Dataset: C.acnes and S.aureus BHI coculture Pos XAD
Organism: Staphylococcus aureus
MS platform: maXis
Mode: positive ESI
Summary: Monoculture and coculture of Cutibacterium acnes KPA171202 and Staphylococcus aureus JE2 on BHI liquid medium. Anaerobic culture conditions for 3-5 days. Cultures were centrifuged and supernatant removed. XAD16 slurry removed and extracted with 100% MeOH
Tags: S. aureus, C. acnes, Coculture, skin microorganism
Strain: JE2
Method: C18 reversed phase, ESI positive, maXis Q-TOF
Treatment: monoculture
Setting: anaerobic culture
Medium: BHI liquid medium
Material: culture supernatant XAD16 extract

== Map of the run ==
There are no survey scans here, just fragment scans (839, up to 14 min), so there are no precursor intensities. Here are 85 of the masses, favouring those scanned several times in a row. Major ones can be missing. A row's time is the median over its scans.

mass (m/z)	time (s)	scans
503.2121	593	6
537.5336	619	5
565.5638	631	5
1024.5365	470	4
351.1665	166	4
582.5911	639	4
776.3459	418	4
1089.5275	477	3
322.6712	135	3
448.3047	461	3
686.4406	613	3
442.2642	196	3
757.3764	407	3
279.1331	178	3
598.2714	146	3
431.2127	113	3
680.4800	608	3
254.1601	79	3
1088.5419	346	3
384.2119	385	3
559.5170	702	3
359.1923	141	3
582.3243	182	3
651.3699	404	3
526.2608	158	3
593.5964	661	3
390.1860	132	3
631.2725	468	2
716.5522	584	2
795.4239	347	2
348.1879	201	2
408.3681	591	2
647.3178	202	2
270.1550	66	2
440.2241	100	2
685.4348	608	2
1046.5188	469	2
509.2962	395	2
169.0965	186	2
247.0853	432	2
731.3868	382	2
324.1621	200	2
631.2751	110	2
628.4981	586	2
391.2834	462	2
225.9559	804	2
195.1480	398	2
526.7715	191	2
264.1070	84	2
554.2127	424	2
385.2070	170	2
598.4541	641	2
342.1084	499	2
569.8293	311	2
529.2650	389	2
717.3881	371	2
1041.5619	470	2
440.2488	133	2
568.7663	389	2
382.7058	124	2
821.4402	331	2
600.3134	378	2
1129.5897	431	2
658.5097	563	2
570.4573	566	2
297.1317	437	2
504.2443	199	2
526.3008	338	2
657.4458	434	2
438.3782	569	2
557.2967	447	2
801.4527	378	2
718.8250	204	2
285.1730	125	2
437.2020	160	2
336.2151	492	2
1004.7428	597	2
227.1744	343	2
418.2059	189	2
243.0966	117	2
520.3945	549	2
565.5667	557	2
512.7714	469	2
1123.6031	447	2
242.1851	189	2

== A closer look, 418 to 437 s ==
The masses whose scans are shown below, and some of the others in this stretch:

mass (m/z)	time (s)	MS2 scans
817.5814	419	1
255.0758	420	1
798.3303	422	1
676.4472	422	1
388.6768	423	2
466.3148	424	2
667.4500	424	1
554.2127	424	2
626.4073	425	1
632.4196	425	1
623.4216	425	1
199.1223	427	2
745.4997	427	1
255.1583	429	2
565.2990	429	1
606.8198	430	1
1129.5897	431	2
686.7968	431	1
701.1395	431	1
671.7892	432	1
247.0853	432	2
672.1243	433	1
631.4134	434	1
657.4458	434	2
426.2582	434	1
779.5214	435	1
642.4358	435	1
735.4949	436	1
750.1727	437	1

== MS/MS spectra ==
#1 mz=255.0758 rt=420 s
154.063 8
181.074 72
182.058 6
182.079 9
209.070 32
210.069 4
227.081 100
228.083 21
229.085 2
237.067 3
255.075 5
Ion formula probably C14H11N2O3+. This spectrum alone may not be enough to confirm it. Estimated probability 0.71.
Peaks:
- 209.070: C13H9N2O+ loss of CH2O2
- 227.081: C13H11N2O2+ loss of CO
- 255.075: C14H11N2O3+ (precursor)
Ranked candidates for C14H10N2O3 [M+H]+:
- 9H-Pyrido(3,4-b)indole-3-carboxylic acid, 1-acetyl-, CC(=O)c1nc(C(=O)O)cc2c1[nH]c1ccccc12 (0.09)
- O=C(O)c1cc2c([nH]c3ccccc32)c(C=CO)n1 (in silico) (0.03)
- other (0.88)

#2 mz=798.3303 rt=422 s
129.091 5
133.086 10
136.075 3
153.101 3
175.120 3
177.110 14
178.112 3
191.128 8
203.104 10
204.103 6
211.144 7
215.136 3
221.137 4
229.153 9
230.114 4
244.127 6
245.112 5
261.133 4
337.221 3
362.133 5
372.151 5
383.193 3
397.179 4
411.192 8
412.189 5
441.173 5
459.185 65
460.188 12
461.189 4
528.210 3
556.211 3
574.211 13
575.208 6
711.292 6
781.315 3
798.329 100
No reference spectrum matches. No confident formula. Low-mass fragments fit 133.086 C6H13O3+, 129.091 C7H13O2+.

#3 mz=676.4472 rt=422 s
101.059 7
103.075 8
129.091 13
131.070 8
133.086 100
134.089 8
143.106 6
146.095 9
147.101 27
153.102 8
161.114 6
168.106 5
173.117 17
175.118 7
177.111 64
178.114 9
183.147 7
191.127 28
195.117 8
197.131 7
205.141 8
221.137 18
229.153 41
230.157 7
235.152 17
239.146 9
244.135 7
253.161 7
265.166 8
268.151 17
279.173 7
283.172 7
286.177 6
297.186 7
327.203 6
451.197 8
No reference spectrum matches. No confident formula. Low-mass fragments fit 173.117 C9H17O3+, 153.102 C8H13N2O+, 147.101 C7H15O3+, 143.106 C8H15O2+, 133.086 C6H13O3+, 131.070 C6H11O3+, 129.091 C7H13O2+, 103.075 C5H11O2+. Commonly read as 133.086 (polyethylene glycol unit), though other structures fit.

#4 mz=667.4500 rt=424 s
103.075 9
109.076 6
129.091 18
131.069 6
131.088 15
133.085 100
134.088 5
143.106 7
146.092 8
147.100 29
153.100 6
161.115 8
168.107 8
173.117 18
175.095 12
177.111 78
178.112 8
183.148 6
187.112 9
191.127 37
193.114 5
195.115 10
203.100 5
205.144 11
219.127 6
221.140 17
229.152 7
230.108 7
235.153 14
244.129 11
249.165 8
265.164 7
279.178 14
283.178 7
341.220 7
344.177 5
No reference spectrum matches. No confident formula. Low-mass fragments fit 173.117 C9H17O3+, 146.092 C5H12N3O2+, 129.091 C7H13O2+, 103.075 C5H11O2+.

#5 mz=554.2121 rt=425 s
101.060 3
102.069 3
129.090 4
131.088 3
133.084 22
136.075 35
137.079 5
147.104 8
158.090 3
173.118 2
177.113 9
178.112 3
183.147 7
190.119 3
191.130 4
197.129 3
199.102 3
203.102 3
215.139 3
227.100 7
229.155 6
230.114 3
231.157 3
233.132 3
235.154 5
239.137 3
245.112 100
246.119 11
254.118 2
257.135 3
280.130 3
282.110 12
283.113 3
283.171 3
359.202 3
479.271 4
C28H32N3O9+; most likely C28H31N3O9 as [M+H]+. No structure assigned. Estimated probability 0.71.
Peaks:
- 129.090: C7H13O2+
- 136.075: C8H10NO+
- 229.155: C11H21N2O3+
- 245.112: C10H17N2O5+
- 282.110: C14H18O6+•

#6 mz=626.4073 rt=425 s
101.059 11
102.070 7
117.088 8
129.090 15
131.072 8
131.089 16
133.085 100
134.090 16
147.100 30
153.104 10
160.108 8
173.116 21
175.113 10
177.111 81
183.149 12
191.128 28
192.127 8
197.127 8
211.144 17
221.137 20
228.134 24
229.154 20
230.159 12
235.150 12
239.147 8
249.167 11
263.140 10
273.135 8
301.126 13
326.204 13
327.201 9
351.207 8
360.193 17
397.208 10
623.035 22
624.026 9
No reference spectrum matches. No confident formula. Low-mass fragments fit 160.108 C6H14N3O2+, 133.085 C6H13O3+. Commonly read as 133.085 (polyethylene glycol unit), though other structures fit.

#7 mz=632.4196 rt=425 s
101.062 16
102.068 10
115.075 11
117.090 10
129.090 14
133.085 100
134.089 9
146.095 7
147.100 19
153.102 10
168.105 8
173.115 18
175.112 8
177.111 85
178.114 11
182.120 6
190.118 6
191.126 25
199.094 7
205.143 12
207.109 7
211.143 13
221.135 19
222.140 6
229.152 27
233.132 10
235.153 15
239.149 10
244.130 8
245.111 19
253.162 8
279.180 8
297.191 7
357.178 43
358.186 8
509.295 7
Ion formula probably C29H62NO13+. Estimated probability 0.81.
Peaks:
- 115.075: C6H11O2+
- 117.090: C6H13O2+
- 133.085: C6H13O3+
- 147.100: C7H15O3+
- 177.111: C8H17O4+
- 205.143: C10H21O4+
- 233.132: C18H17+
- 235.153: C11H23O5+
- 279.180: C13H27O6+
- 297.191: C13H29O7+

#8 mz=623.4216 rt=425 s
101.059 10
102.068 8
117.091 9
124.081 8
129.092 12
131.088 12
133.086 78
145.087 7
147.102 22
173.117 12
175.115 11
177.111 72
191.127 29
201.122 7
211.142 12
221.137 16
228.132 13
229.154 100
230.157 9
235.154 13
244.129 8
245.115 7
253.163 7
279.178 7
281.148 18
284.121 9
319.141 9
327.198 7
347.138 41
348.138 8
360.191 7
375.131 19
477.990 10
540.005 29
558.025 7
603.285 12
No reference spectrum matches. No confident formula. Low-mass fragments fit 173.117 C9H17O3+, 133.086 C6H13O3+, 117.091 C6H13O2+. Commonly read as 133.086 (polyethylene glycol unit), though other structures fit.

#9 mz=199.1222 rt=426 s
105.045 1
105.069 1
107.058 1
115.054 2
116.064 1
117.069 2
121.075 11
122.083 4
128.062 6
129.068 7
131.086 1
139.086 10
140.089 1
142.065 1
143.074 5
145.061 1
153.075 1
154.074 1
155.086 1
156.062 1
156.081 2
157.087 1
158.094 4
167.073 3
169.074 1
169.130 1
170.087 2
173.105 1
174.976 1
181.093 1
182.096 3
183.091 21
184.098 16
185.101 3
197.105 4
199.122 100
The ion is C13H15N2+. This scan alone may not settle the call.

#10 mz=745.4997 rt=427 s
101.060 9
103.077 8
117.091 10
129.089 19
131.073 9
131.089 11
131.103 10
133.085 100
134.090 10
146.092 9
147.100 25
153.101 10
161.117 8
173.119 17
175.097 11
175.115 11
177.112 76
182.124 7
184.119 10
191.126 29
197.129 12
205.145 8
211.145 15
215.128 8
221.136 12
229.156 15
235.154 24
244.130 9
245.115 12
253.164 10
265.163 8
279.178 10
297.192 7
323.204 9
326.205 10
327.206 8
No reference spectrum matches. No confident formula. Low-mass fragments fit 161.117 C8H17O3+, 117.091 C6H13O2+.

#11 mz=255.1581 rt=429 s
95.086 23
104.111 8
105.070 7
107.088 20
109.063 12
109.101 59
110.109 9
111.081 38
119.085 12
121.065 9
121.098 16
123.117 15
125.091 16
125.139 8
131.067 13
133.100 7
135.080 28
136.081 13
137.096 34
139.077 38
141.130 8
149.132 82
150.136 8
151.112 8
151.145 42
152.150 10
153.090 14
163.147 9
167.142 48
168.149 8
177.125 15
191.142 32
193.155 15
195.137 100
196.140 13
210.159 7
C14H23O4+; most likely C14H22O4 as [M+H]+. No structure assigned. This scan alone may not settle the call. Estimated probability 0.85.
Peaks:
- 95.086: C7H11+ loss of C7H12O4
- 105.070: C8H9+ loss of C6H14O4
- 109.101: C8H13+ loss of C6H10O4
- 111.081: C7H11O+ loss of C7H12O3
- 119.085: C9H11+ loss of C5H12O4
- 121.065: C8H9O+ loss of C6H14O3
- 123.117: C9H15+ loss of C5H8O4
- 133.100: C10H13+ loss of C4H10O4
- 135.080: C9H11O+ loss of C5H12O3
- 137.096: C9H13O+ loss of C5H10O3
- 149.132: C11H17+ loss of C3H6O4
- 151.112: C10H15O+ loss of C4H8O3
- 153.090: C9H13O2+ loss of C5H10O2
- 163.147: C12H19+ loss of C2H4O4
- 167.142: C11H19O+ loss of C3H4O3
- 191.142: C13H19O+ loss of CH2O2 + H2O
- 195.137: C12H19O2+ loss of C2H4O2

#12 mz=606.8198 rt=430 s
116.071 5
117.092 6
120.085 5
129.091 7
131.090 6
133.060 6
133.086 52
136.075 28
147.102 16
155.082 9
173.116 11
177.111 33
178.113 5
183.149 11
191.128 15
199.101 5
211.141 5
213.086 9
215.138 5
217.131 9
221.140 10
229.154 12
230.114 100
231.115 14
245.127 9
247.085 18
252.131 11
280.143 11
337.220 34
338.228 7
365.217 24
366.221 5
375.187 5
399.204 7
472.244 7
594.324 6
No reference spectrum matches. No confident formula. Low-mass fragments fit 133.086 C6H13O3+, 129.091 C7H13O2+, 116.071 C5H10NO2+. Commonly read as 133.086 (polyethylene glycol unit), though other structures fit.

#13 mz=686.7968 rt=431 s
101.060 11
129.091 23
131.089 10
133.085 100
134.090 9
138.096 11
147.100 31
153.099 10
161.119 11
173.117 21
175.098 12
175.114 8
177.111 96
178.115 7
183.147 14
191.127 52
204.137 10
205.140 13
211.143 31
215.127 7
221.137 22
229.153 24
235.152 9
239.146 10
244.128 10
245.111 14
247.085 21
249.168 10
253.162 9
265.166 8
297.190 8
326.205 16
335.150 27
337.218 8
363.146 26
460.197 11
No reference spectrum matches. No confident formula. Low-mass fragments fit 173.117 C9H17O3+, 129.091 C7H13O2+.

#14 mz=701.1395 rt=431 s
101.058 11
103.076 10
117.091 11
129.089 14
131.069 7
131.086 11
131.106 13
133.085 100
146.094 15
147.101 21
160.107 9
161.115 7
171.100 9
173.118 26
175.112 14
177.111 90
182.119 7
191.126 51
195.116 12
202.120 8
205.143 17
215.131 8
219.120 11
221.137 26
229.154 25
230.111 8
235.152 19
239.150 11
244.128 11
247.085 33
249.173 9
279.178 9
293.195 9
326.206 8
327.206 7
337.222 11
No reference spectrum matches. No confident formula. Low-mass fragments fit 160.107 C6H14N3O2+, 117.091 C6H13O2+, 103.076 C5H11O2+.

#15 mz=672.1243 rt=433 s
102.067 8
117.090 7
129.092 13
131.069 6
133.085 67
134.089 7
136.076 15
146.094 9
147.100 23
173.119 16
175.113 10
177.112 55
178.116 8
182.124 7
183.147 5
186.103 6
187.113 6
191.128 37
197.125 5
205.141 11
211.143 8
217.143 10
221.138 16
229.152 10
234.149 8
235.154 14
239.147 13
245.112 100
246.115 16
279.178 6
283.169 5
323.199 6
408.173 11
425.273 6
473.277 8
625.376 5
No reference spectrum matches. No confident formula. Low-mass fragments fit 136.076 C8H10NO+, 133.085 C6H13O3+. Commonly read as 136.076 (tyrosine immonium), 133.085 (polyethylene glycol unit), though other structures fit.

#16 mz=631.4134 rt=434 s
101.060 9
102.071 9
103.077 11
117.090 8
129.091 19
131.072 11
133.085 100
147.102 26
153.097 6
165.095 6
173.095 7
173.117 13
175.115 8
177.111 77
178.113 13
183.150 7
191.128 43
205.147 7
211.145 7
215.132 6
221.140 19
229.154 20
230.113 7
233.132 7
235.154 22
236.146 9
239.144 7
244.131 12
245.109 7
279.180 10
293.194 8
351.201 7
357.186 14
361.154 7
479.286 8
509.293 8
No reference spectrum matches. No confident formula. Low-mass fragments fit 173.117 C9H17O3+, 133.085 C6H13O3+, 129.091 C7H13O2+. Commonly read as 133.085 (polyethylene glycol unit), though other structures fit.

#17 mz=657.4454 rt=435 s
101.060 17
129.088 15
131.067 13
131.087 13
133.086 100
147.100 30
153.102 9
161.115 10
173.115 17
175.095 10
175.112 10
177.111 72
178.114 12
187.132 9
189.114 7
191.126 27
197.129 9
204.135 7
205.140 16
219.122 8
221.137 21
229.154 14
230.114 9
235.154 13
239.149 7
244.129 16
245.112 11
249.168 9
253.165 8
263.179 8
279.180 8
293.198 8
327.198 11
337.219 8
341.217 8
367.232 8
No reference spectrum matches. No confident formula. Low-mass fragments fit 153.102 C8H13N2O+, 133.086 C6H13O3+, 101.060 C5H9O2+. Commonly read as 133.086 (polyethylene glycol unit), though other structures fit.

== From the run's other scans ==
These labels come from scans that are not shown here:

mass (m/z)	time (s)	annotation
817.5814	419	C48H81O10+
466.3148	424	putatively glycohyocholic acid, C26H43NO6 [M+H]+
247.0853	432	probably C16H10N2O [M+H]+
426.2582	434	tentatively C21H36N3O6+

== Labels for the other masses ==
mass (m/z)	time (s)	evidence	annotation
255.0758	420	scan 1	tentatively C14H11N2O3+
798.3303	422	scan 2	unlabelled
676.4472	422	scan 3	unlabelled
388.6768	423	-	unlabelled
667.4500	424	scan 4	unlabelled
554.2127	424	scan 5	probably C28H31N3O9 [M+H]+
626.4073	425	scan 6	unlabelled
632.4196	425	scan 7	tentatively C29H62NO13+
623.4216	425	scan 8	unlabelled
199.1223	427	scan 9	probably C13H15N2+
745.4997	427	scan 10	unlabelled
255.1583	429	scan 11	probably C14H22O4 [M+H]+
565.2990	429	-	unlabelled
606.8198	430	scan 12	unlabelled
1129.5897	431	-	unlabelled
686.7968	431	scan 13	unlabelled
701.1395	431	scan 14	unlabelled
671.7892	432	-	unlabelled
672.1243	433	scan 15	unlabelled
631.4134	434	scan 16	unlabelled
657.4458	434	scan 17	unlabelled
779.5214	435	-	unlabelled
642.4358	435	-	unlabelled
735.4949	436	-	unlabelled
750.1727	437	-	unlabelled